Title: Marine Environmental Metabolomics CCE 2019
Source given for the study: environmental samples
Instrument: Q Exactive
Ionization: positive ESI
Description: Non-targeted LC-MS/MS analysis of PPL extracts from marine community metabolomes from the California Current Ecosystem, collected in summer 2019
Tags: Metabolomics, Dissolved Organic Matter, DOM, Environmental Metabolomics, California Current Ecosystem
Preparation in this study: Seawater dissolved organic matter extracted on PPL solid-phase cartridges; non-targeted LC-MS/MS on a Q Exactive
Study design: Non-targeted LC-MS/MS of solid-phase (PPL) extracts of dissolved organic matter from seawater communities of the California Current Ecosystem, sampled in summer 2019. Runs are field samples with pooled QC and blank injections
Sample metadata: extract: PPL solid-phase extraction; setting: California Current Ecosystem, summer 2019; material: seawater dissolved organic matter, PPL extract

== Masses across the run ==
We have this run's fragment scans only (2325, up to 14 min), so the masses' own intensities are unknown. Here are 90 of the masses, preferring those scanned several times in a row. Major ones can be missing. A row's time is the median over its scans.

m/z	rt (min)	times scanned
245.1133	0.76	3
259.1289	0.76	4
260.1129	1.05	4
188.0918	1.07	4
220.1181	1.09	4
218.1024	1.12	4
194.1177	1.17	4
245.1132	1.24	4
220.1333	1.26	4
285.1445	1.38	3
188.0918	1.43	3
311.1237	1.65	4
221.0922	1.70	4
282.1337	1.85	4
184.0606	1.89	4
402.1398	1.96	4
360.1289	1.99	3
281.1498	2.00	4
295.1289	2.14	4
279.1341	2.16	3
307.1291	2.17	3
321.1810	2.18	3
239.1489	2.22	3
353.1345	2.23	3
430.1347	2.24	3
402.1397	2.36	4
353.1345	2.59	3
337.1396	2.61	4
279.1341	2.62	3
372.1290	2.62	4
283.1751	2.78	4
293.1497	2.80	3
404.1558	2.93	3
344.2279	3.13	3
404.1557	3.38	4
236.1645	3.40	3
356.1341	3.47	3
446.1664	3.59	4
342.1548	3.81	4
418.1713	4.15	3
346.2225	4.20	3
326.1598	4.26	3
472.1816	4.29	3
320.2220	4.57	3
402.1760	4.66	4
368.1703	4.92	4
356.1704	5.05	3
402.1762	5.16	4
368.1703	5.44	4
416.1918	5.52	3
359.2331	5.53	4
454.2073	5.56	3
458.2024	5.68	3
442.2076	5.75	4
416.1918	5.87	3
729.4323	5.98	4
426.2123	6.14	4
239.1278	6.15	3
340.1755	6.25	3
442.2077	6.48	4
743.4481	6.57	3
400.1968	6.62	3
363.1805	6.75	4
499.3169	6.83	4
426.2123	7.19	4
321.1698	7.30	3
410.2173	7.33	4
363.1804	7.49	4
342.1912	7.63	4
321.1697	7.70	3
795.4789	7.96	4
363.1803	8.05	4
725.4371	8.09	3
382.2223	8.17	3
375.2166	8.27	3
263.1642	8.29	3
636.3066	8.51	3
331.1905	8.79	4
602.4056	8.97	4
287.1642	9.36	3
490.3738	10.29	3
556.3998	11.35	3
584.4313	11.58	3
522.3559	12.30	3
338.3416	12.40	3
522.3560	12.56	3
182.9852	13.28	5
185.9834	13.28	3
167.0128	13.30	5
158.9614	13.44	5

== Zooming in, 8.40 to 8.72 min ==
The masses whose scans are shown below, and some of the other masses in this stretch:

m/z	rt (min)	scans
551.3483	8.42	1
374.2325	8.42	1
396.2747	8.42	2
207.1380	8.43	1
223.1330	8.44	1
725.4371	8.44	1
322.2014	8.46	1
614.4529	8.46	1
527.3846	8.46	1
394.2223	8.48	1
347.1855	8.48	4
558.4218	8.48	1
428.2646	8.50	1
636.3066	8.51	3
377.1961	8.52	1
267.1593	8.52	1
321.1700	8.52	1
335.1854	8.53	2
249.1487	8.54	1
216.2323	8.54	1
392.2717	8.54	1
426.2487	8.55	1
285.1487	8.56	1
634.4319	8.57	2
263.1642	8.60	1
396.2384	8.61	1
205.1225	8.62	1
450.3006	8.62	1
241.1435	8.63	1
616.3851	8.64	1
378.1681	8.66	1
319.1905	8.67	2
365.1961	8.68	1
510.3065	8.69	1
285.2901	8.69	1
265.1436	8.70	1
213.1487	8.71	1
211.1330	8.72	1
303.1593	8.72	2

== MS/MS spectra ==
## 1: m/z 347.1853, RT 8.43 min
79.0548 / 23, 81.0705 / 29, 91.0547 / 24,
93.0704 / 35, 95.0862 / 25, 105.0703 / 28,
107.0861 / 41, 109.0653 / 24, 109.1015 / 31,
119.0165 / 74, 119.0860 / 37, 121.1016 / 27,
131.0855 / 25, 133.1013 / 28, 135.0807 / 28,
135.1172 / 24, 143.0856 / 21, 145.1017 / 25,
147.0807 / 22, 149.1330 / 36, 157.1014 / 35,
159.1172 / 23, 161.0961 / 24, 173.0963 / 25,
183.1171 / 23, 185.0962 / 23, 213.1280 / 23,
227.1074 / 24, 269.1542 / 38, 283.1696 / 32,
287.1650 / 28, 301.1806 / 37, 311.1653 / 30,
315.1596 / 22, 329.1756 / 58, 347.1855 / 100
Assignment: The ion is C20H27O5+.
Peak formulas, by exact mass:
79.0548 = C6H7+
81.0705 = C6H9+
91.0547 = C7H7+
93.0704 = C7H9+
95.0862 = C7H11+
105.0703 = C8H9+
107.0861 = C8H11+
109.0653 = C7H9O+
109.1015 = C8H13+
119.0860 = C9H11+
121.1016 = C9H13+
131.0855 = C10H11+
135.0807 = C9H11O+
135.1172 = C10H15+
143.0856 = C11H11+
147.0807 = C10H11O+
149.1330 = C11H17+
157.1014 = C12H13+
159.1172 = C12H15+
161.0961 = C11H13O+
173.0963 = C12H13O+
183.1171 = C14H15+
185.0962 = C13H13O+
213.1280 = C15H17O+
227.1074 = C15H15O2+
269.1542 = C18H21O2+ (loss of C2H6O3)
283.1696 = C19H23O2+ (loss of CH2O2 + H2O)
287.1650 = C18H23O3+ (loss of C2H4O2)
301.1806 = C19H25O3+ (loss of CH2O2)
311.1653 = C20H23O3+ (loss of 2 H2O)
315.1596 = C19H23O4+ (loss of CH4O)
329.1756 = C20H25O4+ (loss of H2O)
347.1855 = precursor

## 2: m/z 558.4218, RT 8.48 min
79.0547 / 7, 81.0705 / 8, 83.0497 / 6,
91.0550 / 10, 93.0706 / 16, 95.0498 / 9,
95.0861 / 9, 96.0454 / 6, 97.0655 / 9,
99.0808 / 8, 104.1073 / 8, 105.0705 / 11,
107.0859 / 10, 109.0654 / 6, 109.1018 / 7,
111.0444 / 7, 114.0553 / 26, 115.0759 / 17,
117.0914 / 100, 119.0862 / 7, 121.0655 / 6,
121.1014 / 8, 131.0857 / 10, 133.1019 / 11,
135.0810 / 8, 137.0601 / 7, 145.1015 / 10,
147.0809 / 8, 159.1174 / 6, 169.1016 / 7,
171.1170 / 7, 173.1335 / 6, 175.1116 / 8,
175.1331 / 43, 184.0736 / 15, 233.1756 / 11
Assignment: The ion is C27H60NO10+. A better scan would help confirm this.
Peak formulas, by exact mass:
79.0547 = C6H7+
81.0705 = C6H9+
83.0497 = C5H7O+
91.0550 = C7H7+
93.0706 = C7H9+
95.0498 = C6H7O+
95.0861 = C7H11+
97.0655 = C6H9O+
99.0808 = C6H11O+
105.0705 = C8H9+
107.0859 = C8H11+
109.0654 = C7H9O+
109.1018 = C8H13+
111.0444 = C6H7O2+
115.0759 = C6H11O2+
117.0914 = C6H13O2+
119.0862 = C9H11+
121.0655 = C8H9O+
121.1014 = C9H13+
131.0857 = C10H11+
135.0810 = C9H11O+
137.0601 = C8H9O2+
147.0809 = C10H11O+
159.1174 = C12H15+
169.1016 = C13H13+
171.1170 = C13H15+
173.1335 = C13H17+
175.1116 = C12H15O+
175.1331 = C9H19O3+
233.1756 = C12H25O4+

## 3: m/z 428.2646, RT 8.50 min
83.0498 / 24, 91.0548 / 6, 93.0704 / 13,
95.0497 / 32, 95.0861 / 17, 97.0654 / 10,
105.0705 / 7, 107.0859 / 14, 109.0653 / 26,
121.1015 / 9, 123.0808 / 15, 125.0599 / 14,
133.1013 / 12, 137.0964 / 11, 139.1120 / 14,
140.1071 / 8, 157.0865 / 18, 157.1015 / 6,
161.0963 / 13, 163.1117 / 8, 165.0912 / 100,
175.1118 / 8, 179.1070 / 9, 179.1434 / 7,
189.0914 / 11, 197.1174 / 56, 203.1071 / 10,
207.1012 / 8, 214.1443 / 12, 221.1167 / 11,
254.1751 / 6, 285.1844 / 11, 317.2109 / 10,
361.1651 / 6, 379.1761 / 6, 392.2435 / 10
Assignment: Ion C22H38NO7+, likely [M+H]+ of C22H37NO7; structure open.
Peak formulas, by exact mass:
83.0498 = C5H7O+
91.0548 = C7H7+
93.0704 = C7H9+
95.0497 = C6H7O+
95.0861 = C7H11+
97.0654 = C6H9O+
105.0705 = C8H9+
107.0859 = C8H11+
109.0653 = C7H9O+
121.1015 = C9H13+
123.0808 = C8H11O+
125.0599 = C7H9O2+
137.0964 = C9H13O+
139.1120 = C9H15O+
140.1071 = C8H14NO+
157.0865 = C8H13O3+
157.1015 = C12H13+
161.0963 = C11H13O+
163.1117 = C11H15O+
165.0912 = C10H13O2+
175.1118 = C12H15O+
179.1070 = C11H15O2+
179.1434 = C12H19O+
189.0914 = C12H13O2+
197.1174 = C11H17O3+
203.1071 = C13H15O2+
214.1443 = C11H20NO3+
254.1751 = C14H24NO3+
392.2435 = C22H34NO5+ (loss of 2 H2O)

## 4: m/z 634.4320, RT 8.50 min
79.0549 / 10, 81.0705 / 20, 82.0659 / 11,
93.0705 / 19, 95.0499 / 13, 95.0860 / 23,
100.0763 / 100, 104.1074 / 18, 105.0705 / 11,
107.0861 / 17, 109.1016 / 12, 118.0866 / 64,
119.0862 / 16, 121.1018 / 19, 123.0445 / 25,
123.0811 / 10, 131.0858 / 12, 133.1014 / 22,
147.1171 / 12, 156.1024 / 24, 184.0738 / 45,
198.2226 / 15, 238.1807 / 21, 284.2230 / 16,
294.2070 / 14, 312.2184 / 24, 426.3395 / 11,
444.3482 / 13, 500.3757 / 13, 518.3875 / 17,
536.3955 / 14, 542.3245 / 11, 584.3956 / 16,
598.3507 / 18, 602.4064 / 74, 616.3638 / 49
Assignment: Neutral losses: CH4O to 602.4064. Formula candidates: C36H60NO8+ 0.63. Assuming C36H60NO8+: assigned product ions: 602.4064 C35H56NO7+, 584.3956 C35H54NO6+, 536.3955 C31H54NO6+, 500.3757 C31H50NO4+, 444.3482 C28H46NO3+, 312.2184 C17H30NO4+, 294.2070 C17H28NO3+, 284.2230 C16H30NO3+, 238.1807 C14H24NO2+, 198.2226 C13H28N+, 156.1024 C8H14NO2+, 147.1171 C11H15+, 131.0858 C10H11+, 123.0811 C8H11O+, 123.0445 C7H7O2+, 121.1018 C9H13+, 119.0862 C9H11+, 118.0866 C5H12NO2+, 109.1016 C8H13+, 107.0861 C8H11+, 105.0705 C8H9+, 104.1074 C5H14NO+, 100.0763 C5H10NO+, 95.0860 C7H11+, 95.0499 C6H7O+, 93.0705 C7H9+, 82.0659 C5H8N+, 81.0705 C6H9+, 79.0549 C6H7+.

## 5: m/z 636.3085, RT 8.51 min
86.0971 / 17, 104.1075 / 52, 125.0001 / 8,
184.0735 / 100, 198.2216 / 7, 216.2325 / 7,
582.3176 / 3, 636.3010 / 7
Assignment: Formula candidates: C36H47NO7P+ 0.65. Top candidate: [M+H]+ of C36H46NO7P. Assuming C36H47NO7P+: fragments: 216.2325 C13H30NO+, 198.2216 C13H28N+, 184.0735 C5H15NO4P+, 125.0001 C2H6O4P+, 104.1075 C5H14NO+, 86.0971 C5H12N+.

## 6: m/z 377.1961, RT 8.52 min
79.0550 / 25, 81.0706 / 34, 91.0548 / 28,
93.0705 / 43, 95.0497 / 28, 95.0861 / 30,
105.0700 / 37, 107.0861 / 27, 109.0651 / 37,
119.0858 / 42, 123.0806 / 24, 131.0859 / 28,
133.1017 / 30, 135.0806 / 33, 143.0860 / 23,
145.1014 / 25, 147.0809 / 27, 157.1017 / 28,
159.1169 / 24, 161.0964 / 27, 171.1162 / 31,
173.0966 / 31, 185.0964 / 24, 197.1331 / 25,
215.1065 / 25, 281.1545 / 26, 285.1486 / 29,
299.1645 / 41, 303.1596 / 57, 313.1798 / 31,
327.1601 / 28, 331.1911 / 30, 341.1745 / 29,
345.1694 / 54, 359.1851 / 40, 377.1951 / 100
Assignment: Ion C21H29O6+, likely [M+H]+ of C21H28O6; structure open.
Peak formulas, by exact mass:
79.0550 = C6H7+
81.0706 = C6H9+
91.0548 = C7H7+
93.0705 = C7H9+
95.0497 = C6H7O+
95.0861 = C7H11+
105.0700 = C8H9+
107.0861 = C8H11+
109.0651 = C7H9O+
119.0858 = C9H11+
123.0806 = C8H11O+
131.0859 = C10H11+
135.0806 = C9H11O+
143.0860 = C11H11+
147.0809 = C10H11O+
157.1017 = C12H13+
159.1169 = C12H15+
161.0964 = C11H13O+
173.0966 = C12H13O+
185.0964 = C13H13O+
197.1331 = C15H17+
215.1065 = C14H15O2+
281.1545 = C19H21O2+
285.1486 = C18H21O3+ (loss of C3H8O3)
299.1645 = C19H23O3+ (loss of C2H6O3)
303.1596 = C18H23O4+ (loss of C3H6O2)
313.1798 = C20H25O3+ (loss of CH2O2 + H2O)
327.1601 = C20H23O4+
331.1911 = C20H27O4+ (loss of CH2O2)
377.1951 = precursor
Chance of each structure for C21H28O6 [M+H]+:
0.15 picrasin B, COC1=C(C)C2CC(=O)OC3CC4C(C)CC(O)C(=O)C4(C)C(C1=O)C32C
0.85 other

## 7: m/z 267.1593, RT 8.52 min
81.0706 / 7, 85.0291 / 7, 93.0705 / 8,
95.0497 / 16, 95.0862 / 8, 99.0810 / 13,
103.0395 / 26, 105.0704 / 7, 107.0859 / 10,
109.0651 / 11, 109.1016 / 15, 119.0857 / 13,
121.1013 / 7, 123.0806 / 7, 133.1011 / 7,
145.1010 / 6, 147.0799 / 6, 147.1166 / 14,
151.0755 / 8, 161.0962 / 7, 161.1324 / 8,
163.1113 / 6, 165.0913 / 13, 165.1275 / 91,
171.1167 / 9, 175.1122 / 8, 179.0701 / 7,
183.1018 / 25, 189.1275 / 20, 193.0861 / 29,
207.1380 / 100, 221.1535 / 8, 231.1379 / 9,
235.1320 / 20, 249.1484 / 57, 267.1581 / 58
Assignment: Neutral losses: H2O to 249.1484, C2H4O2 to 207.1380. Small ions: 165.1275 C11H17O+, 161.0962 C11H13O+, 123.0806 C8H11O+, 121.1013 C9H13+, 119.0857 C9H11+, 109.1016 C8H13+, 109.0651 C7H9O+, 107.0859 C8H11+, 105.0704 C8H9+, 103.0395 C4H7O3+, 99.0810 C6H11O+, 95.0862 C7H11+, 95.0497 C6H7O+, 93.0705 C7H9+, 85.0291 C4H5O2+.

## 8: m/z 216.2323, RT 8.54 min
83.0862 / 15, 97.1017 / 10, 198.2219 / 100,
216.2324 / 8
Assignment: Tentatively the lipid SPB 13:0;O (C13H29NO, [M+H]+).
Peak formulas, by exact mass:
83.0862 = C6H11+
97.1017 = C7H13+
198.2219 = C13H28N+ (loss of H2O)
216.2324 = precursor

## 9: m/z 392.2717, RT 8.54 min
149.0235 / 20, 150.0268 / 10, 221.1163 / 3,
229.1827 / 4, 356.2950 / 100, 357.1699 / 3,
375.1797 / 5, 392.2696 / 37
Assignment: Neutral losses: HCl to 356.2950. Small ions: 149.0235 C8H5O3+. Possible markers: 149.0235 (phthalate). Formula candidates: C24H39ClNO+ 0.17.

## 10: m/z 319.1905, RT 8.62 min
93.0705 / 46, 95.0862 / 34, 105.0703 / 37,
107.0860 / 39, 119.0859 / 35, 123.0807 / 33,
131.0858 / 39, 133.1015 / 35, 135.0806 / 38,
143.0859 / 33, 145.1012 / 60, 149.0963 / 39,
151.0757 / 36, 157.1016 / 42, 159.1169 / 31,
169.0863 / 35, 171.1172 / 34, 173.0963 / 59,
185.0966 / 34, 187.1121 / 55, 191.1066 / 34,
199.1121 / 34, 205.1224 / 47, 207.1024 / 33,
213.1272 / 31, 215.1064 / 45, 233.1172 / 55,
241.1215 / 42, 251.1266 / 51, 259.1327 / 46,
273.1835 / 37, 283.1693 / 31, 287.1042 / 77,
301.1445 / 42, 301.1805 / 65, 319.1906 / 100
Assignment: The ion is C19H27O4+.
Peak formulas, by exact mass:
93.0705 = C7H9+
95.0862 = C7H11+
105.0703 = C8H9+
107.0860 = C8H11+
119.0859 = C9H11+
123.0807 = C8H11O+
131.0858 = C10H11+
135.0806 = C9H11O+
143.0859 = C11H11+
149.0963 = C10H13O+
151.0757 = C9H11O2+
157.1016 = C12H13+
159.1169 = C12H15+
169.0863 = C9H13O3+
171.1172 = C13H15+
173.0963 = C12H13O+
185.0966 = C13H13O+
187.1121 = C13H15O+
191.1066 = C12H15O2+
199.1121 = C14H15O+
205.1224 = C13H17O2+
207.1024 = C12H15O3+
213.1272 = C15H17O+
215.1064 = C14H15O2+
233.1172 = C14H17O3+ (loss of C5H10O)
283.1693 = C19H23O2+ (loss of 2 H2O)
301.1805 = C19H25O3+ (loss of H2O)
319.1906 = precursor

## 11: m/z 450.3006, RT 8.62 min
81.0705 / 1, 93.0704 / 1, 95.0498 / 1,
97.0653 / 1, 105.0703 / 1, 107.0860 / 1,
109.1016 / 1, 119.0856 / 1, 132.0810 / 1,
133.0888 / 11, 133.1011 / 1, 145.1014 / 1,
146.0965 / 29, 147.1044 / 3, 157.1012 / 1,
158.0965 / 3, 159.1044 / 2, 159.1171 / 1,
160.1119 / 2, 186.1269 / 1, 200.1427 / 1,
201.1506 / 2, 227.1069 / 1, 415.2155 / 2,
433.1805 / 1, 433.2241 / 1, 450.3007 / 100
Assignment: Ion formula probably C29H40NO3+.
Peak formulas, by exact mass:
95.0498 = C6H7O+
119.0856 = C9H11+
146.0965 = C10H12N+
147.1044 = C10H13N+•
158.0965 = C11H12N+
160.1119 = C11H14N+
450.3007 = precursor
Chance of each structure for C29H39NO3 [M+H]+:
0.13 Onapristone, CN(C)c1ccc(C2CC3(C)C(CCC3(O)CCCO)C3CCC4=CC(=O)CCC4=C23)cc1
0.87 other

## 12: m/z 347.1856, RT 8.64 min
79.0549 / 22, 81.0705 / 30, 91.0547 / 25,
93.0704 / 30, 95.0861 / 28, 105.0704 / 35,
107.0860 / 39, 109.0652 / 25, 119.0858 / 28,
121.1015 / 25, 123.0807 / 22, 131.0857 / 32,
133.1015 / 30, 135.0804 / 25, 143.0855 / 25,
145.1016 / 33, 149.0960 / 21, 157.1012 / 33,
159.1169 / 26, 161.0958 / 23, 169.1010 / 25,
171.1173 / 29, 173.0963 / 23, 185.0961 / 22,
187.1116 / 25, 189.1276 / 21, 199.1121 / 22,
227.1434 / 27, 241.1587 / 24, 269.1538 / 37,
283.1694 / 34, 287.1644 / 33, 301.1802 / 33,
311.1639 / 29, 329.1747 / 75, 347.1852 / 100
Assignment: The ion is C20H27O5+.
Peak formulas, by exact mass:
79.0549 = C6H7+
81.0705 = C6H9+
91.0547 = C7H7+
93.0704 = C7H9+
95.0861 = C7H11+
105.0704 = C8H9+
107.0860 = C8H11+
109.0652 = C7H9O+
119.0858 = C9H11+
121.1015 = C9H13+
123.0807 = C8H11O+
131.0857 = C10H11+
135.0804 = C9H11O+
143.0855 = C11H11+
149.0960 = C10H13O+
157.1012 = C12H13+
159.1169 = C12H15+
161.0958 = C11H13O+
169.1010 = C13H13+
171.1173 = C13H15+
173.0963 = C12H13O+
185.0961 = C13H13O+
187.1116 = C13H15O+
189.1276 = C13H17O+
199.1121 = C14H15O+
227.1434 = C16H19O+
241.1587 = C17H21O+
269.1538 = C18H21O2+ (loss of C2H6O3)
283.1694 = C19H23O2+ (loss of CH2O2 + H2O)
287.1644 = C18H23O3+ (loss of C2H4O2)
301.1802 = C19H25O3+ (loss of CH2O2)
347.1852 = precursor

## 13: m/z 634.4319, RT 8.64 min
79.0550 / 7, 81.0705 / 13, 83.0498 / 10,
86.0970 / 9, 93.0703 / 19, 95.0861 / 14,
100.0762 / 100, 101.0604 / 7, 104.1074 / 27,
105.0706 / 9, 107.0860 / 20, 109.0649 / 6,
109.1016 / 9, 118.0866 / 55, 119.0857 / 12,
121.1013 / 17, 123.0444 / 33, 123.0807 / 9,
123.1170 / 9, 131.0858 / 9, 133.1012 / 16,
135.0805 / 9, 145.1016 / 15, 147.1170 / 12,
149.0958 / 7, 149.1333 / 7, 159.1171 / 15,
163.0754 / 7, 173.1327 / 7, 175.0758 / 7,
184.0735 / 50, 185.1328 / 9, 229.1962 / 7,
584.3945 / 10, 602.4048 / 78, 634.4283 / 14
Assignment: Small ions: 173.1327 C13H17+, 159.1171 C12H15+, 149.1333 C11H17+, 147.1170 C11H15+, 135.0805 C9H11O+, 131.0858 C10H11+, 123.1170 C9H15+, 123.0807 C8H11O+, 123.0444 C7H7O2+, 121.1013 C9H13+, 119.0857 C9H11+, 118.0866 C5H12NO2+, 109.1016 C8H13+, 109.0649 C7H9O+, 107.0860 C8H11+, 105.0706 C8H9+, 104.1074 C5H14NO+, 101.0604 C5H9O2+, 100.0762 C5H10NO+, 95.0861 C7H11+, 93.0703 C7H9+, 86.0970 C5H12N+, 83.0498 C5H7O+, 81.0705 C6H9+. Possible markers: 104.1074 (choline).

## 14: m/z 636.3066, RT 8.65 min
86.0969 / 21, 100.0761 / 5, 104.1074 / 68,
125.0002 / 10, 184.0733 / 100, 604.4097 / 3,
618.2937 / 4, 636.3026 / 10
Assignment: Formula candidates: C38H42N3O6+ 0.60. Top candidate: [M+H]+ of C38H41N3O6. Assuming C38H42N3O6+: assigned ions: 104.1074 C5H14NO+, 100.0761 C5H10NO+, 86.0969 C5H12N+.

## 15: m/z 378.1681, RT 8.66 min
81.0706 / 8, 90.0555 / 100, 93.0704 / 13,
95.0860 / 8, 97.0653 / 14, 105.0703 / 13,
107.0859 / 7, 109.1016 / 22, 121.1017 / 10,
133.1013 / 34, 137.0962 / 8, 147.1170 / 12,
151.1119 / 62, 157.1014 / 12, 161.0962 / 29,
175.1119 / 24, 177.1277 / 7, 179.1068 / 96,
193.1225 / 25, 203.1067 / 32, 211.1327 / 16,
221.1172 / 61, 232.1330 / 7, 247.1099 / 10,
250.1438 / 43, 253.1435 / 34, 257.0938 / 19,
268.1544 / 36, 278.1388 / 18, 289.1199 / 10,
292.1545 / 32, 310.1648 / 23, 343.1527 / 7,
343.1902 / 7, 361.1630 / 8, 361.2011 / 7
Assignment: Small ions: 161.0962 C11H13O+, 157.1014 C12H13+, 151.1119 C10H15O+, 147.1170 C11H15+, 137.0962 C9H13O+, 121.1017 C9H13+, 109.1016 C8H13+, 107.0859 C8H11+, 105.0703 C8H9+, 97.0653 C6H9O+, 95.0860 C7H11+, 93.0704 C7H9+, 90.0555 C3H8NO2+, 81.0706 C6H9+.

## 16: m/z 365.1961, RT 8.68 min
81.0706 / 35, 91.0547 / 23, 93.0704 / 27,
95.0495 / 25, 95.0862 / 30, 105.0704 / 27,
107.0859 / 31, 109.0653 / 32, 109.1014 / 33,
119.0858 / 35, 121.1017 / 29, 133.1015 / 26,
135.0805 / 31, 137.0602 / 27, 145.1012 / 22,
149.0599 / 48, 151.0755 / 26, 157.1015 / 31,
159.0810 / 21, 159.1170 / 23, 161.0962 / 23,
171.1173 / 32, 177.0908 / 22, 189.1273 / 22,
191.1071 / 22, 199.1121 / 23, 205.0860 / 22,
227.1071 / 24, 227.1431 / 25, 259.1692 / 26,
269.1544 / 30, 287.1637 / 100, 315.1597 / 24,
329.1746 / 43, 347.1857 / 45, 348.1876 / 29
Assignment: Ion C20H29O6+, likely [M+H]+ of C20H28O6; structure open.
Peak formulas, by exact mass:
81.0706 = C6H9+
91.0547 = C7H7+
93.0704 = C7H9+
95.0495 = C6H7O+
95.0862 = C7H11+
105.0704 = C8H9+
107.0859 = C8H11+
109.0653 = C7H9O+
109.1014 = C8H13+
119.0858 = C9H11+
121.1017 = C9H13+
135.0805 = C9H11O+
137.0602 = C8H9O2+
149.0599 = C9H9O2+
151.0755 = C9H11O2+
157.1015 = C12H13+
159.0810 = C11H11O+
159.1170 = C12H15+
161.0962 = C11H13O+
171.1173 = C13H15+
177.0908 = C11H13O2+
189.1273 = C13H17O+
191.1071 = C12H15O2+
199.1121 = C14H15O+
205.0860 = C12H13O3+
227.1431 = C16H19O+
259.1692 = C17H23O2+
269.1544 = C18H21O2+
315.1597 = C19H23O4+
347.1857 = C20H27O5+ (loss of H2O)
Chance of each structure for C20H28O6 [M+H]+:
0.09 CC(=O)OC1CCC(C)(C)C2(O)C(O)C3C(=O)C4=C(CC3CC12)OCC4
0.04 COC(=O)C1(C)CCCC2(C)C1CCC1(O)OC12CCC1=CCOC1=O
0.87 other

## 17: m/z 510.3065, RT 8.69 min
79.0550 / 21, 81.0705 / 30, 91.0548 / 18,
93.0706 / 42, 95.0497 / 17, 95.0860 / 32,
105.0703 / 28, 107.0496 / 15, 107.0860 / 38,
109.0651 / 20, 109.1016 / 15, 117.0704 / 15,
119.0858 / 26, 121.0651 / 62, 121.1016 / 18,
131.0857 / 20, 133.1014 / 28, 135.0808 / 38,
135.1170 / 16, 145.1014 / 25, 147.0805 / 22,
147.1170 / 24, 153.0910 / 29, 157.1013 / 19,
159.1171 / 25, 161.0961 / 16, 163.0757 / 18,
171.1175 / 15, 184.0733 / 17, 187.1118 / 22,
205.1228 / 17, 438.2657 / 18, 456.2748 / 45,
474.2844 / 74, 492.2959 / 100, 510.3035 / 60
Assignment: Small ions: 171.1175 C13H15+, 159.1171 C12H15+, 157.1013 C12H13+, 147.1170 C11H15+, 147.0805 C10H11O+, 135.1170 C10H15+, 135.0808 C9H11O+, 131.0857 C10H11+, 121.1016 C9H13+, 121.0651 C8H9O+, 119.0858 C9H11+, 117.0704 C9H9+, 109.1016 C8H13+, 109.0651 C7H9O+, 107.0860 C8H11+, 107.0496 C7H7O+, 105.0703 C8H9+, 95.0860 C7H11+, 95.0497 C6H7O+, 93.0706 C7H9+, 91.0548 C7H7+, 81.0705 C6H9+. Possible markers: 91.0548 (benzyl or tropylium).

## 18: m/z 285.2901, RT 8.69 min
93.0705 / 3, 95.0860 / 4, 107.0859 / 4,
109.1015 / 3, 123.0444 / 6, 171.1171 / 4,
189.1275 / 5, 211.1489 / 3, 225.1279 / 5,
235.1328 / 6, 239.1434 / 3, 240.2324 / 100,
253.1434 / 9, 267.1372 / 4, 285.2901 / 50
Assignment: Tentatively N-[3-(Dimethylamino)propyl]dodecanamide, CCCCCCCCCCCC(=O)NCCCN(C)C or a related isomer (C17H36N2O, [M+H]+).
Peak formulas, by exact mass:
240.2324 = C15H30NO+ (loss of C2H7N)
285.2901 = precursor

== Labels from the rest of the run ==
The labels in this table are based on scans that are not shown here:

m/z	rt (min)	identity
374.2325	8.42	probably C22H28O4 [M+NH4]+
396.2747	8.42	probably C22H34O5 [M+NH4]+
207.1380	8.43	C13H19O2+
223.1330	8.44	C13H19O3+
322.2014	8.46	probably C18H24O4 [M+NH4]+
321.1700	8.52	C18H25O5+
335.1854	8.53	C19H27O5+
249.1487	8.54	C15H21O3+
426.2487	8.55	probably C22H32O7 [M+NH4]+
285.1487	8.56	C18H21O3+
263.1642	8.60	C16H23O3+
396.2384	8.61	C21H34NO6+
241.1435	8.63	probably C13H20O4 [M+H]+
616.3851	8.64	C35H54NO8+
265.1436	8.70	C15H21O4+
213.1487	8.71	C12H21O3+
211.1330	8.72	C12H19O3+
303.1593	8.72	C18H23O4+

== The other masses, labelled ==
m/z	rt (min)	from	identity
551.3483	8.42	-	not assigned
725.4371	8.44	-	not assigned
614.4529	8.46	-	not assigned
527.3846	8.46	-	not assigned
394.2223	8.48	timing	probably [M+NH4]+ of the molecule that gives 377.1961 (C21H28O6)
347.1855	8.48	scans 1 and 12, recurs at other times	C20H27O5+ (perhaps background, or a peak's tail)
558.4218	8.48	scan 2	probably C27H60NO10+
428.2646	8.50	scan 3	probably C22H37NO7 [M+H]+
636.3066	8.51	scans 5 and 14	not assigned
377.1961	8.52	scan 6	probably C21H28O6 [M+H]+
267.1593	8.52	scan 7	not assigned
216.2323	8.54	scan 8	tentatively SPB 13:0;O, C13H29NO [M+H]+
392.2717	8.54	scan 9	not assigned
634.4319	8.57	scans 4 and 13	not assigned
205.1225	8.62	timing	probably [M+H-2H2O]+ of the molecule that gives 241.1435 (C13H20O4)
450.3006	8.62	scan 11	tentatively C29H40NO3+
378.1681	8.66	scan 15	not assigned
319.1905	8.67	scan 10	C19H27O4+
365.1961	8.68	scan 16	probably C20H28O6 [M+H]+
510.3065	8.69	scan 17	not assigned
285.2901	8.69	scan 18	tentatively N-[3-(Dimethylamino)propyl]dodecanamide or an isomer, C17H36N2O [M+H]+, usually a lab contaminant

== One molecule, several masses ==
- At 8.52 min, 2 masses probably come from one molecule, C21H28O6: 377.1961 [M+H]+ and 394.2223 [M+NH4]+.
- At 8.63 min, 2 masses probably come from one molecule, C13H20O4: 241.1435 [M+H]+ and 205.1225 [M+H-2H2O]+.